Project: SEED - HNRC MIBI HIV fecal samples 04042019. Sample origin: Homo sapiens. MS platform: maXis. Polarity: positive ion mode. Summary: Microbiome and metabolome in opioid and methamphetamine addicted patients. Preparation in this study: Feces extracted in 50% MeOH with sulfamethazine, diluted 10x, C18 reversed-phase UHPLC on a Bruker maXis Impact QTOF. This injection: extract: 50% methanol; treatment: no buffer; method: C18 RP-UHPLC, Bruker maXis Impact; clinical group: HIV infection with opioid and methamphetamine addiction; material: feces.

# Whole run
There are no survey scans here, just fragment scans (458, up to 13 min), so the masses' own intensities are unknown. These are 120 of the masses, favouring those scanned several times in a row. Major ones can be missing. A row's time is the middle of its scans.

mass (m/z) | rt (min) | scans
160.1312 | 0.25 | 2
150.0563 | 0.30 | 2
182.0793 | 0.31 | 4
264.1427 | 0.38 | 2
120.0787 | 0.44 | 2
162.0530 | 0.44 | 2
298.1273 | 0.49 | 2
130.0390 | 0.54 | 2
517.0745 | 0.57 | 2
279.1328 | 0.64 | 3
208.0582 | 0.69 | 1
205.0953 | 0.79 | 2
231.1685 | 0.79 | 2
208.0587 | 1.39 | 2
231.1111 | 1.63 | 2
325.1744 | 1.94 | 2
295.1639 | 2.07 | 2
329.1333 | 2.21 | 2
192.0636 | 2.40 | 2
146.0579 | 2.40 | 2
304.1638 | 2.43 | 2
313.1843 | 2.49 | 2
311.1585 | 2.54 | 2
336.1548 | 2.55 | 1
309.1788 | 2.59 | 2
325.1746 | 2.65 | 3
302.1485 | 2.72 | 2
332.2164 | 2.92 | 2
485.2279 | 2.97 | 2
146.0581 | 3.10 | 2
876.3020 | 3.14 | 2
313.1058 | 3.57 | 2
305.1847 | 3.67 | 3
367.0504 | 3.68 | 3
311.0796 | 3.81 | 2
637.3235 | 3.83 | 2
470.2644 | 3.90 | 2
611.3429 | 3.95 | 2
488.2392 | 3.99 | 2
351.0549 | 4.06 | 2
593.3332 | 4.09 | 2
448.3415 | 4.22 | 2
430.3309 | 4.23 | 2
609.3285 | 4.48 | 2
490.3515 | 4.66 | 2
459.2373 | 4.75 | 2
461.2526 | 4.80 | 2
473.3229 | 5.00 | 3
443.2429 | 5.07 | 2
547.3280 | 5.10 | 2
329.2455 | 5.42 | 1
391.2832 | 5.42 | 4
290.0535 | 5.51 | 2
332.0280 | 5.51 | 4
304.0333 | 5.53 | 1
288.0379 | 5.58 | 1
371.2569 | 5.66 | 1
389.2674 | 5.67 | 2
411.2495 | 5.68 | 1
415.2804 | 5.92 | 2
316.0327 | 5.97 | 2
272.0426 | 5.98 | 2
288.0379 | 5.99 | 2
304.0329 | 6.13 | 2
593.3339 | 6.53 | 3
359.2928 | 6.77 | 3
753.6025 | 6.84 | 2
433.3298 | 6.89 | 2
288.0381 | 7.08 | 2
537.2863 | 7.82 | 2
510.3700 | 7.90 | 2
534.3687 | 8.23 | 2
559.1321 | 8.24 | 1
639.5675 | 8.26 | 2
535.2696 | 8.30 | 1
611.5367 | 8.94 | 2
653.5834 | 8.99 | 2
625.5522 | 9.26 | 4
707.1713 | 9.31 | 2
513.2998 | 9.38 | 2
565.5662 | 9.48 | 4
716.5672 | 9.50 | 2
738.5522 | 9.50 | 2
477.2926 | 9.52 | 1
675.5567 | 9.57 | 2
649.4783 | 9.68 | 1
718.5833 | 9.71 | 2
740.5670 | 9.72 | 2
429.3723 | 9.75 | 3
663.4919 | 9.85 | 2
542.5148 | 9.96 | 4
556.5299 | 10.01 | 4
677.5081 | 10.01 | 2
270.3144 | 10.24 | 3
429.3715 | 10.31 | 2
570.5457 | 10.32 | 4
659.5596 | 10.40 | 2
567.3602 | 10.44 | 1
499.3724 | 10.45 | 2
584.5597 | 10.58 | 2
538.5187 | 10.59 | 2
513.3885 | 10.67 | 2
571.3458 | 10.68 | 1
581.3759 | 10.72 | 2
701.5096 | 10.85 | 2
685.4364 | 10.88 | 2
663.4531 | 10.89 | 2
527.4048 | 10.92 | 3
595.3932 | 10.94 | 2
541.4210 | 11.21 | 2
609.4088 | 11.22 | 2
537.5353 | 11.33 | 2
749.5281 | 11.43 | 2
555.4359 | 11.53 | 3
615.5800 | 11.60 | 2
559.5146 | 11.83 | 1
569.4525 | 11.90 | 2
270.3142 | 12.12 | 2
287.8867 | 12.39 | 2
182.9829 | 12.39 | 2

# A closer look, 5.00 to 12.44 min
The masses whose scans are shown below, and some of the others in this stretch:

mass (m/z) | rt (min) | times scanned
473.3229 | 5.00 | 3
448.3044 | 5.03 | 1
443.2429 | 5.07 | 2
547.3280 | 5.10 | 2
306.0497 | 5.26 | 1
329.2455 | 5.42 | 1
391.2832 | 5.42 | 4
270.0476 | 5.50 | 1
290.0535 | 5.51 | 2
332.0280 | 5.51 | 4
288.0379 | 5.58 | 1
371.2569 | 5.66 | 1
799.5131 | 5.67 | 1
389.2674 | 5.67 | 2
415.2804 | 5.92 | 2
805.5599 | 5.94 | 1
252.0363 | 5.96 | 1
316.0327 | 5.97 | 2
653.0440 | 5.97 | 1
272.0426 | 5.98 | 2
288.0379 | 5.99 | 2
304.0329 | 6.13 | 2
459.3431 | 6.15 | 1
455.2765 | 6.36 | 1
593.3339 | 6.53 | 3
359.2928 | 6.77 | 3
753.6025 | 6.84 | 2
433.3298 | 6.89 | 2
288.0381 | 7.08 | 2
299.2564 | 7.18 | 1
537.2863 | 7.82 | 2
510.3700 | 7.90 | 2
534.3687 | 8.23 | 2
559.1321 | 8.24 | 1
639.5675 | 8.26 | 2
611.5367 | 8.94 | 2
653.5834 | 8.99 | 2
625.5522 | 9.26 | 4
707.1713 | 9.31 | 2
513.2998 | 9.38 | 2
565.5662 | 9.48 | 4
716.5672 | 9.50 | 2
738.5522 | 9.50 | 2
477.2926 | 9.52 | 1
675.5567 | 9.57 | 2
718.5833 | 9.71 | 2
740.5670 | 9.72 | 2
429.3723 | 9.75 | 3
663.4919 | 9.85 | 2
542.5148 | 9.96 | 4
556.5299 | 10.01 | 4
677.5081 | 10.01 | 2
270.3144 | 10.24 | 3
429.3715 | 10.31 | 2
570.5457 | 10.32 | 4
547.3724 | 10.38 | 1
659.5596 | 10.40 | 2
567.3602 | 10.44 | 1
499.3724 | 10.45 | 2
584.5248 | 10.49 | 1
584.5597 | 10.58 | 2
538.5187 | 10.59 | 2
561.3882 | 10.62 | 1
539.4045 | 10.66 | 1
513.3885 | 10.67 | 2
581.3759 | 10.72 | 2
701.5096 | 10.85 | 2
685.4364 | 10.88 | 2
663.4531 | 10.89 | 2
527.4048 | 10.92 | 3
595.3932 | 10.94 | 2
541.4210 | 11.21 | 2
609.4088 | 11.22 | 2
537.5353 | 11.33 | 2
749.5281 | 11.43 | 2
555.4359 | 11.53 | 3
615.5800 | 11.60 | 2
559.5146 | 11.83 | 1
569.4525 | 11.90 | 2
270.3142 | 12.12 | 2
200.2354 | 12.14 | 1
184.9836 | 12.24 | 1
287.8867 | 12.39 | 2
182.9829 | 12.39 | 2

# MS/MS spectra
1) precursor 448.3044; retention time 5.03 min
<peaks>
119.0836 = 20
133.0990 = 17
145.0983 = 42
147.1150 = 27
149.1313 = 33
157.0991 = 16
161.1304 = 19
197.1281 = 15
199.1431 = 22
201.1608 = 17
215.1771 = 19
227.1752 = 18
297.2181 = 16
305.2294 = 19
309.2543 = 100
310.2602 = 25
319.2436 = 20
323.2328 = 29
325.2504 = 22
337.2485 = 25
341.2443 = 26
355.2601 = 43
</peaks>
Composition C26H42NO5+; not identified further. (p = 1.00). Likely class: Steroids and steroid derivatives.
Assigned peaks: 119.0836 C9H11+; 133.0990 C10H13+; 145.0983 C11H13+; 147.1150 C11H15+; 149.1313 C11H17+; 157.0991 C12H13+; 161.1304 C12H17+; 201.1608 C15H21+; 215.1771 C16H23+; 227.1752 C17H23+; 297.2181 C21H29O+ loss of C5H13NO4; 305.2294 C16H33O5+ loss of C10H9N; 309.2543 C23H33+ loss of C3H9NO5; 319.2436 C17H35O5+ loss of C9H7N; 323.2328 C23H31O+; 325.2504 C23H33O+ loss of C3H9NO4; 337.2485 C24H33O+; 341.2443 C23H33O2+ loss of C3H9NO3; 355.2601 C24H35O2+ loss of C2H7NO3

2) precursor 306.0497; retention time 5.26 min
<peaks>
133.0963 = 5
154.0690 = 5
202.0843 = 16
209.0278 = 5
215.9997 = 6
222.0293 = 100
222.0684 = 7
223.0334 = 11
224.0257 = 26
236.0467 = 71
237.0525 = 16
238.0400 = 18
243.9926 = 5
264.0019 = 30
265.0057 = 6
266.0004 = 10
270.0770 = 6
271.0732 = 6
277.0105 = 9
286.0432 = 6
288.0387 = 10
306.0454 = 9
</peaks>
Neutral losses: H2O to 288.0387, C3H6 to 264.0019.

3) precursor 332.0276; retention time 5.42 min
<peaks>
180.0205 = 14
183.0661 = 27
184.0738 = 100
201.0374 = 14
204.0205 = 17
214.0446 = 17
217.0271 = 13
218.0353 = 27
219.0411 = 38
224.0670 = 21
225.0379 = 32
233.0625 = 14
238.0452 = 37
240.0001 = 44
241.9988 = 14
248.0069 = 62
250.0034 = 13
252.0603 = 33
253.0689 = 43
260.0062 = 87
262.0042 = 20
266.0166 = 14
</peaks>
C14H10ClF3NO3+ fits the precursor's mass; [M+H]+ of C14H9ClF3NO3. Structure not assigned.
Assigned peaks: 217.0271 C12H6FO3+ loss of C2H4ClF2N; 238.0452 C12H7F3NO+ loss of C2H3ClO2; 241.9988 C10H6ClFNO3+ loss of C4H4F2; 252.0603 C13H9F3NO+ loss of CHClO2

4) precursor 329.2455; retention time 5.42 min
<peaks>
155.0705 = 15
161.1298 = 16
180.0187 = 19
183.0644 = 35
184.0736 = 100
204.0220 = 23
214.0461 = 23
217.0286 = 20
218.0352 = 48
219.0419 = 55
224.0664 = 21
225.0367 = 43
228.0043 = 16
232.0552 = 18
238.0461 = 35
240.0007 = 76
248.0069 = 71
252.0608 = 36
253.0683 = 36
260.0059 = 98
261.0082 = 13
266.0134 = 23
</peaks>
No annotation.

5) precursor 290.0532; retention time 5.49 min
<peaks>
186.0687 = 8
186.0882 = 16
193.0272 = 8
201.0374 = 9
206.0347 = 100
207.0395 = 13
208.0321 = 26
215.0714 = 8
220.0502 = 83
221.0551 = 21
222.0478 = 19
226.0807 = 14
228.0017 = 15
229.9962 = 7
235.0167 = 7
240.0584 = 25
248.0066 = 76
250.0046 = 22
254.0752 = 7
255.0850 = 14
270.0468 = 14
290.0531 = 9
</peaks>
Likely formula C13H11ClF3NO ([M+H]+, ion C13H12ClF3NO+). (p = 0.82).
Assigned peaks: 186.0882 C12H12NO+ loss of CClF3; 206.0347 C11H9ClNO+ loss of C2H3F3; 220.0502 C12H11ClNO+ loss of CHF3; 226.0807 C12H11F3N+ loss of CHClO; 228.0017 C10H5ClF2NO+ loss of C3H7F; 229.9962 C10H4ClF3N+ loss of C3H8O; 240.0584 C12H9F3NO+ loss of CH3Cl; 248.0066 C10H6ClF3NO+ loss of C3H6; 254.0752 C13H11F3NO+ loss of HCl; 270.0468 C13H11ClF2NO+ loss of HF; 290.0531 precursor

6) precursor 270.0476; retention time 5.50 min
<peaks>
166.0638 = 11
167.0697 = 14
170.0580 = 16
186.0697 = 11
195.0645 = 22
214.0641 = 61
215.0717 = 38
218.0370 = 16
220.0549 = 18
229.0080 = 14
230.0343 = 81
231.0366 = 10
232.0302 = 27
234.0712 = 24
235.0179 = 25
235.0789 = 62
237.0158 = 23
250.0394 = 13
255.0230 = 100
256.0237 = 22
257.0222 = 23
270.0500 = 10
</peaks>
Likely formula C13H10ClF2NO ([M+H]+, ion C13H11ClF2NO+).

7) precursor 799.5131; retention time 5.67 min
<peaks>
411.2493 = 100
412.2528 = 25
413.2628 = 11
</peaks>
Composition C48H72NaO8+; not identified further. (p = 1.00) Likely class: Steroids and steroid derivatives.

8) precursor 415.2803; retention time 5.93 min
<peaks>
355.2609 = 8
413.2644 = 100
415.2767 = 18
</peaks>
Composition C24H40NaO4+; not identified further.

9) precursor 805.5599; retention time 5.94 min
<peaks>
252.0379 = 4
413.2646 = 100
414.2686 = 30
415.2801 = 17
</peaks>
Likely formula C48H78O8 ([M+Na]+, ion C48H78NaO8+). This ion alone may not settle the call. (p = 0.73)

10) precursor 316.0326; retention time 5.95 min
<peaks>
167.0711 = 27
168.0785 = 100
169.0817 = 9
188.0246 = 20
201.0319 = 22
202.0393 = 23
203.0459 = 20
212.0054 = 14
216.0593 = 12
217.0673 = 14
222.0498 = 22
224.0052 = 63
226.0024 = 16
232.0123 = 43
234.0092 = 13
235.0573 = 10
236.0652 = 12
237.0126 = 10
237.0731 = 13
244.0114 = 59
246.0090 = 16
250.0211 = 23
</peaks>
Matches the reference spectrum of Efavirenz. Formula C14H9ClF3NO2, ion [M+H]+, structure O=C1Nc2ccc(Cl)cc2C(C#CC2CC2)(C(F)(F)F)O1.
Assigned peaks: 168.0785 C12H10N+ loss of C2ClF3O2; 201.0319 C12H6FO2+ loss of C2H4ClF2N; 203.0459 C12H8FO2+ loss of C2H2ClF2N; 222.0498 C12H7F3N+ loss of C2H3ClO2; 226.0024 C10H6ClFNO2+ loss of C4H4F2; 236.0652 C13H9F3N+ loss of CHClO2; 237.0126 C12H4F3O2+ loss of C2H6ClN; 244.0114 C11H6ClF3N+ loss of C3H4O2

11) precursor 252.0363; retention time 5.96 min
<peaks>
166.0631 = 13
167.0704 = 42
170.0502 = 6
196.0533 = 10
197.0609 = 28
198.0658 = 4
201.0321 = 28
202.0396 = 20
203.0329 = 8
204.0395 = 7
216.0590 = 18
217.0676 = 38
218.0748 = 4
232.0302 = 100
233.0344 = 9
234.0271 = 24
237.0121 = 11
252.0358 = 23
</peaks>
Composition C13H9ClF2N+; not identified further. (p = 0.97). Likely class: Indoles and derivatives.
Assigned peaks: 166.0631 C12H8N+ loss of CHClF2; 202.0396 C12H9ClN+ loss of CF2; 216.0590 C13H8F2N+ loss of HCl; 232.0302 C13H8ClFN+ loss of HF; 252.0358 precursor

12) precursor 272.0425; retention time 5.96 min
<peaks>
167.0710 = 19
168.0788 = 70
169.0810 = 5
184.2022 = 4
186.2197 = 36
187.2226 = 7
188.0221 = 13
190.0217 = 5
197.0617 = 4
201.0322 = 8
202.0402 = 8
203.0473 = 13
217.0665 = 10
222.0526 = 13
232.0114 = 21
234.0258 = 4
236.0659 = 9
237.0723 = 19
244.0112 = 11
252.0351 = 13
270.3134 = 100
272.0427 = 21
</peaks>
Neutral losses: HF to 252.0351, C2H4 to 244.0112.

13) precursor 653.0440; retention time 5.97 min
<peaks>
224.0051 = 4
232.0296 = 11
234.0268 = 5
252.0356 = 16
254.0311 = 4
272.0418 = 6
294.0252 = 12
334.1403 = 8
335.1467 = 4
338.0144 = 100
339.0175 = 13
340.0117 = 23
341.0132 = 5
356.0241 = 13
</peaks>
Appears at about the same time as scan 10, and the two masses fit one molecule, C14H9ClF3NO2, as [M+H]+ there and [2M+Na]+ here. Tentatively Efavirenz, O=C1Nc2ccc(Cl)cc2C(C#CC2CC2)(C(F)(F)F)O1 (C14H9ClF3NO2, [2M+Na]+). (p = 0.60) Likely class: Benzoxazines. This ion alone may not settle the call.

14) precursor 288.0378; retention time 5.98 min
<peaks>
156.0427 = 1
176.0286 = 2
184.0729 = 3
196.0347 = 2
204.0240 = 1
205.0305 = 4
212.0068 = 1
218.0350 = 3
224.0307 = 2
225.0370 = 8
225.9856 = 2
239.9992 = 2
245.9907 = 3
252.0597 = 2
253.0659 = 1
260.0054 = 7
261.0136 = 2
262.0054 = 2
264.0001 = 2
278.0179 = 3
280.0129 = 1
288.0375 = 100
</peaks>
Neutral losses: C2H4 to 260.0054, HCl to 252.0597, C3H6 to 245.9907. Formula candidates: C13H10ClF3NO+ 0.08.

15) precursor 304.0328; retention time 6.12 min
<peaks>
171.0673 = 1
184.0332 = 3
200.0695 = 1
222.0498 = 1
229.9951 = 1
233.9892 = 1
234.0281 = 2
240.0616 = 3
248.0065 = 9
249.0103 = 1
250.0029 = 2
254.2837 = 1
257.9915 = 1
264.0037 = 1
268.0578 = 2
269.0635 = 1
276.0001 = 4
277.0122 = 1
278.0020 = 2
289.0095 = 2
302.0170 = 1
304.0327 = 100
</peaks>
Reads as metal adduct ion. (p = 0.67)

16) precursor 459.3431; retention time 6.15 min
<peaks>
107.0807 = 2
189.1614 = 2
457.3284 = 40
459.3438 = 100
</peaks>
Tentative composition C29H47O4+. A better scan would help confirm this.

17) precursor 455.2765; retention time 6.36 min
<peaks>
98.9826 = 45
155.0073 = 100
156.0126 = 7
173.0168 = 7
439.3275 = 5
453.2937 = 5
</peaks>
Likely formula C21H43O8P ([M+H]+, ion C21H44O8P+). (p = 0.94). Likely class: Glycerophospholipids.
Assigned peaks: 98.9826 H4O4P+; 155.0073 C3H8O5P+

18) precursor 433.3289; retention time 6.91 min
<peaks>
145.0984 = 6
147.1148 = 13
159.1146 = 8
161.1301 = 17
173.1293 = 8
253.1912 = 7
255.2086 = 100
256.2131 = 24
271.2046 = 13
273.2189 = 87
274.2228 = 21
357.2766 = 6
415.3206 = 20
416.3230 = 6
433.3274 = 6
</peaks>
Tentatively Barbourgenin, CC1C2C(CC3C4CCC5CC(O)CCC5(C)C4CCC32C)OC12CCC(CO)CO2 or a related isomer (C27H44O4, [M+H]+). (p = 0.50).
Assigned peaks: 145.0984 C11H13+; 147.1148 C11H15+; 159.1146 C12H15+; 161.1301 C12H17+; 173.1293 C13H17+; 255.2086 C19H27+ loss of C8H18O4; 271.2046 C19H27O+ loss of C8H18O3; 273.2189 C19H29O+ loss of C8H16O3; 357.2766 C24H37O2+ loss of C3H8O2; 433.3274 precursor

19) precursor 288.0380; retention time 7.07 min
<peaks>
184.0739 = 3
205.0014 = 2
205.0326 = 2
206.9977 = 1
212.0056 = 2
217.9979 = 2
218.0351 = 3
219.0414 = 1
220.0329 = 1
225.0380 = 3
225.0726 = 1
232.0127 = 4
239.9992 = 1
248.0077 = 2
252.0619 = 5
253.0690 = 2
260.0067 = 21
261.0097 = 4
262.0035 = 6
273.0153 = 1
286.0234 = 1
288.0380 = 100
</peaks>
Neutral losses: C2H4 to 260.0067. Formula candidates: C13H10ClF3NO+ 0.09.

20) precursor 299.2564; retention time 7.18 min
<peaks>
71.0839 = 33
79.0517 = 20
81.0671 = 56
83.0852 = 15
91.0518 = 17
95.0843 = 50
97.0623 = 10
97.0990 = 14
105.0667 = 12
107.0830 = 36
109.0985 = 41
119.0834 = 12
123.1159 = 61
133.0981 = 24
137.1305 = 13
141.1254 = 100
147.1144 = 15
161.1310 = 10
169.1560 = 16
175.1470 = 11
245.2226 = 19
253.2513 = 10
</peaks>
Tentatively 10-Oxooctadecanoic acid, CCCCCCCCC(=O)CCCCCCCCC(=O)O (C18H34O3, [M+H]+). (p = 0.65). Likely class: Fatty Acyls.
Candidates for C18H34O3 [M+H]+, with the chance of each: 10-Oxooctadecanoic acid, CCCCCCCCC(=O)CCCCCCCCC(=O)O, p=0.65; other, p=0.35
Assigned peaks: 71.0839 C5H11+; 83.0852 C6H11+; 91.0518 C7H7+; 95.0843 C7H11+; 97.0623 C6H9O+; 97.0990 C7H13+; 107.0830 C8H11+; 109.0985 C8H13+ loss of C10H22O3; 119.0834 C9H11+; 123.1159 C9H15+ loss of C9H20O3; 133.0981 C10H13+; 137.1305 C10H17+ loss of C8H18O3; 141.1254 C9H17O+ loss of C9H18O2; 147.1144 C11H15+; 161.1310 C12H17+; 169.1560 C11H21O+ loss of C7H14O2; 245.2226 C18H29+ loss of 3 H2O; 253.2513 C17H33O+ loss of CH2O2

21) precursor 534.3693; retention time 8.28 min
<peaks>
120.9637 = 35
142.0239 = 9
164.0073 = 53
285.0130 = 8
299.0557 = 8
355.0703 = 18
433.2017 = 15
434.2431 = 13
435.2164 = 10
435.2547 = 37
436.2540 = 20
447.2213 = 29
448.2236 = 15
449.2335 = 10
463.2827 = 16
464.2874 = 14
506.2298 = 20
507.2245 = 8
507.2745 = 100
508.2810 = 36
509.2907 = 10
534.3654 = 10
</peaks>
Tentative composition C29H54NNaO4P+. A better scan would help confirm this. Some main peaks are unassigned, so the spectrum may be mixed.

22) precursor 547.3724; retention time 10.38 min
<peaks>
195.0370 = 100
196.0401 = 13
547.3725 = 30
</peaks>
Formula candidates: C33H56O2PS+ 0.15.

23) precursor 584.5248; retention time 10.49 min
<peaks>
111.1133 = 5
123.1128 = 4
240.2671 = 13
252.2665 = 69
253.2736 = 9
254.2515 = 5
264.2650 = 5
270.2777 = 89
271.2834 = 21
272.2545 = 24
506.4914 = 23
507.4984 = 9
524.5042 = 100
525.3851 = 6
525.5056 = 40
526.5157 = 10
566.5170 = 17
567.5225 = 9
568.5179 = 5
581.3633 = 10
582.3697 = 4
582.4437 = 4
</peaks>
Likely formula C35H69NO5 ([M+H]+, ion C35H70NO5+). A better scan would help confirm this. (p = 0.92).
Assigned peaks: 240.2671 C16H34N+; 252.2665 C17H34N+; 264.2650 C18H34N+; 270.2777 C17H36NO+; 272.2545 C16H34NO2+; 506.4914 C33H64NO2+ loss of C2H6O3; 526.5157 C33H68NO3+ loss of C2H2O2

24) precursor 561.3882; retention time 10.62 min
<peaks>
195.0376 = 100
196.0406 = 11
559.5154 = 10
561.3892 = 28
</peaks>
Formula candidates: C30H58O7P+ 0.20.

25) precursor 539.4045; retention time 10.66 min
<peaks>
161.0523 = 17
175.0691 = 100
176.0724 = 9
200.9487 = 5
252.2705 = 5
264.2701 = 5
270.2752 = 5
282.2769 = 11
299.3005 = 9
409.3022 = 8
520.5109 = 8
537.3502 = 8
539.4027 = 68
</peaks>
Formula candidates: C30H55N2O6+ 0.21.

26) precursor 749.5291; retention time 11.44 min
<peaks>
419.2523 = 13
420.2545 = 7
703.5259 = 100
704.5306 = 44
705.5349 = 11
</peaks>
Formula candidates: C40H78O10P+ 0.32; C45H74NaO7+ 0.22.

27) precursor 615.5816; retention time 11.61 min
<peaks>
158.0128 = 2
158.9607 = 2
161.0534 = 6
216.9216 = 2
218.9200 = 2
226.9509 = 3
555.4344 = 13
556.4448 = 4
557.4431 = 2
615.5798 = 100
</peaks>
Reads as inorganic or metal-containing ion. A better scan would help confirm this. (p = 0.77)

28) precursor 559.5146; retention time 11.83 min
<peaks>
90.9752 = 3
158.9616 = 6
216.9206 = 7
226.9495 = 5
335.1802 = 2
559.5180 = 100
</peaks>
Reads as inorganic or metal-containing ion. (p = 0.80)

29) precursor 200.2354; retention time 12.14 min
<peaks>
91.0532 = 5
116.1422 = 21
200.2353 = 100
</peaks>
Composition C13H30N+; not identified further. (p = 1.00). Likely class: Organonitrogen compounds.
Assigned peaks: 116.1422 C7H18N+ loss of C6H12; 200.2353 precursor

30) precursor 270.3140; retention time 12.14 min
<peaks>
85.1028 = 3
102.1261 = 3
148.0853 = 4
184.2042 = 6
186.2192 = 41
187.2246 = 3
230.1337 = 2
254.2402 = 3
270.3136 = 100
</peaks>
Composition C18H40N+; not identified further. A better scan would help confirm this. (p = 0.95).
Assigned peaks: 102.1261 C6H16N+ loss of C12H24; 184.2042 C12H26N+ loss of C6H14; 186.2192 C12H28N+ loss of C6H12; 270.3136 precursor

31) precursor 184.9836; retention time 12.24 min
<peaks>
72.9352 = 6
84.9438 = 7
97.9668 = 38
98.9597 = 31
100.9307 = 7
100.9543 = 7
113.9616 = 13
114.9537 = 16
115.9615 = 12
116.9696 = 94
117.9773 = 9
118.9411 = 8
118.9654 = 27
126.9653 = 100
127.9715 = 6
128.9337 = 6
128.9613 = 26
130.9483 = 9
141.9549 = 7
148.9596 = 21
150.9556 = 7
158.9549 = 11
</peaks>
Reads as inorganic or metal-containing ion. (p = 0.80)

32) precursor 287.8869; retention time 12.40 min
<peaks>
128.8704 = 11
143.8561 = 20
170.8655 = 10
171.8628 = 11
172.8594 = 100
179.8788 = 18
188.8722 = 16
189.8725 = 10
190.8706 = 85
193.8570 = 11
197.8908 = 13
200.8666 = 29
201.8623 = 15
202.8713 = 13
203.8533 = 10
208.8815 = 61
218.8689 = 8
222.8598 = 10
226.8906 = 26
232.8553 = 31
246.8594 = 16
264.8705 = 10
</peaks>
Reads as inorganic or metal-containing ion. (p = 0.80)

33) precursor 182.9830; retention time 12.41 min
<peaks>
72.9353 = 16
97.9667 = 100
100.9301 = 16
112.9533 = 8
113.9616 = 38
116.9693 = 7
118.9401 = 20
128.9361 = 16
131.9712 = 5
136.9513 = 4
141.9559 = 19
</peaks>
Reads as inorganic or metal-containing ion. (p = 0.80)

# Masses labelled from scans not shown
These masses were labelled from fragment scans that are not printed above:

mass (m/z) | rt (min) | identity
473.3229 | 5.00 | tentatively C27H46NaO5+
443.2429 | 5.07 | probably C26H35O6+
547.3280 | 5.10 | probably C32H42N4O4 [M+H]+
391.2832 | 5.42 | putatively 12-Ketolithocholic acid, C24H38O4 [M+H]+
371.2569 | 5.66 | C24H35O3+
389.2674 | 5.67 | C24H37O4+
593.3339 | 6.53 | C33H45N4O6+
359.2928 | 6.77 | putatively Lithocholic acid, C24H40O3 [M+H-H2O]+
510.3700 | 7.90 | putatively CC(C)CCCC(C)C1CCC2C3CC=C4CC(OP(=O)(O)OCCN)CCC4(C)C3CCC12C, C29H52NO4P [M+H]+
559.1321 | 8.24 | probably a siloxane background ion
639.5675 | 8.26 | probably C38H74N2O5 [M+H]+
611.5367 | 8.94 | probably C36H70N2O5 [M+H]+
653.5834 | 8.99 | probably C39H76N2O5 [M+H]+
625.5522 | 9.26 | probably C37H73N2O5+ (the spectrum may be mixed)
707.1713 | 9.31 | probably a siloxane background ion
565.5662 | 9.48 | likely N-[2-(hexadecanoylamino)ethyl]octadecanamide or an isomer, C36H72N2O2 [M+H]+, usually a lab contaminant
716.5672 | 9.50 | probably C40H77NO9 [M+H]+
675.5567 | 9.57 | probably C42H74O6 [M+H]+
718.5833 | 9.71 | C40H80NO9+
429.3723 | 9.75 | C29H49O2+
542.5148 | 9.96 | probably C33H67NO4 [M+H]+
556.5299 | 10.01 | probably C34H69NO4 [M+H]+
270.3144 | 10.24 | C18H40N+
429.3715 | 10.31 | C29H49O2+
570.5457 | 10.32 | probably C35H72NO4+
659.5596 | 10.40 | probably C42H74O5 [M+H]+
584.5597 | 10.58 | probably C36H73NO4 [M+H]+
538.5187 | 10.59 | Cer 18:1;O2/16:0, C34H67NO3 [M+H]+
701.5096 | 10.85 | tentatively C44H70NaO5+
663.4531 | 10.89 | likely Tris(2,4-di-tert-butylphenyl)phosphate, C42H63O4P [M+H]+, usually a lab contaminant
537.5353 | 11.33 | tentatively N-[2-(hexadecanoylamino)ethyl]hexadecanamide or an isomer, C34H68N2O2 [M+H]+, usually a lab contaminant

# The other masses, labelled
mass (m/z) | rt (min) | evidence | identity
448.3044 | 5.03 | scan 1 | C26H42NO5+
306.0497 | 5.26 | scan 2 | unknown
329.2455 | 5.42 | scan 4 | unknown
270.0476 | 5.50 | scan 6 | probably C13H10ClF2NO [M+H]+
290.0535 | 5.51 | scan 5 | probably C13H11ClF3NO [M+H]+
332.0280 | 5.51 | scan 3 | probably C14H9ClF3NO3 [M+H]+
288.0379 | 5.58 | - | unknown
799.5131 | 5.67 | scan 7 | C48H72NaO8+
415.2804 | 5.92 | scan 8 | probably C24H40NaO4+
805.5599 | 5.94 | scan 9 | probably C48H78O8 [M+Na]+
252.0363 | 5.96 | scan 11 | C13H9ClF2N+
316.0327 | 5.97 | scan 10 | putatively Efavirenz, C14H9ClF3NO2 [M+H]+
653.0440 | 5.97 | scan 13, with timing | probably [2M+Na]+ of the molecule that gives 316.0327 (putatively Efavirenz)
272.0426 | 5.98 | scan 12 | unknown
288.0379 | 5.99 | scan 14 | unknown
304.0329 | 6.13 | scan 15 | probably a metal adduct ion
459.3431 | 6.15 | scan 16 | tentatively C29H47O4+
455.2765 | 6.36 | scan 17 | probably C21H43O8P [M+H]+
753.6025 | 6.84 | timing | probably [2M+H]+ of the molecule that gives 359.2928 (putatively Lithocholic acid)
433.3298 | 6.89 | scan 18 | tentatively Barbourgenin or an isomer, C27H44O4 [M+H]+
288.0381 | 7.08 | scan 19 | unknown
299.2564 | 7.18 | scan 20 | tentatively 10-Oxooctadecanoic acid, C18H34O3 [M+H]+
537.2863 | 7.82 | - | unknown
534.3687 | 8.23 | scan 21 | tentatively C29H54NNaO4P+ (the spectrum may be mixed)
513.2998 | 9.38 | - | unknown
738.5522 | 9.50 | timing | probably [M+Na]+ of the molecule that gives 716.5672 (C40H77NO9)
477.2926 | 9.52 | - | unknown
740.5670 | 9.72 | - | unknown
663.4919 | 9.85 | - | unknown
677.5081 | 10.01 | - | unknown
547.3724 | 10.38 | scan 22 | unknown
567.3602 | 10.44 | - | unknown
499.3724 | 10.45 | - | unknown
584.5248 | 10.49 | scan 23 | probably C35H69NO5 [M+H]+
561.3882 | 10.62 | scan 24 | unknown
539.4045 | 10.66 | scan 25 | unknown
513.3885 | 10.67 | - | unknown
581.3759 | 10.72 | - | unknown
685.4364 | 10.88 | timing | probably [M+Na]+ of the molecule that gives 663.4531 (likely Tris(2,4-di-tert-butylphenyl)phosphate), usually a lab contaminant
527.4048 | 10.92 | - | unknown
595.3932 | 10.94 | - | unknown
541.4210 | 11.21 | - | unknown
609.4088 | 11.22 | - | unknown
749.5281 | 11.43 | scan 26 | unknown
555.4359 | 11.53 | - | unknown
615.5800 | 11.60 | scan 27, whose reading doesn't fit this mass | unknown
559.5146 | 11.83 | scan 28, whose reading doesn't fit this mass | unknown
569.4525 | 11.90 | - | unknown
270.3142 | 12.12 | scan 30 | probably C18H40N+
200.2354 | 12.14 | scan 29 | C13H30N+
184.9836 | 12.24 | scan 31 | probably an inorganic or metal-containing ion
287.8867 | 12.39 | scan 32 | probably an inorganic or metal-containing ion
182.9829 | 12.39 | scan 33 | probably an inorganic or metal-containing ion

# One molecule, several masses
- At 5.97 min, 2 masses probably come from one molecule, putatively Efavirenz (C14H9ClF3NO2): 316.0327 [M+H]+ and 653.0440 [2M+Na]+.
- At 6.77 min, 2 masses probably come from one molecule, putatively Lithocholic acid (C24H40O3): 359.2928 [M+H-H2O]+ and 753.6025 [2M+H]+.
- At 9.50 min, 2 masses probably come from one molecule, C40H77NO9: 716.5672 [M+H]+ and 738.5522 [M+Na]+.
- At 10.89 min, 2 masses probably come from one molecule, likely Tris(2,4-di-tert-butylphenyl)phosphate (C42H63O4P), usually a lab contaminant: 663.4531 [M+H]+ and 685.4364 [M+Na]+.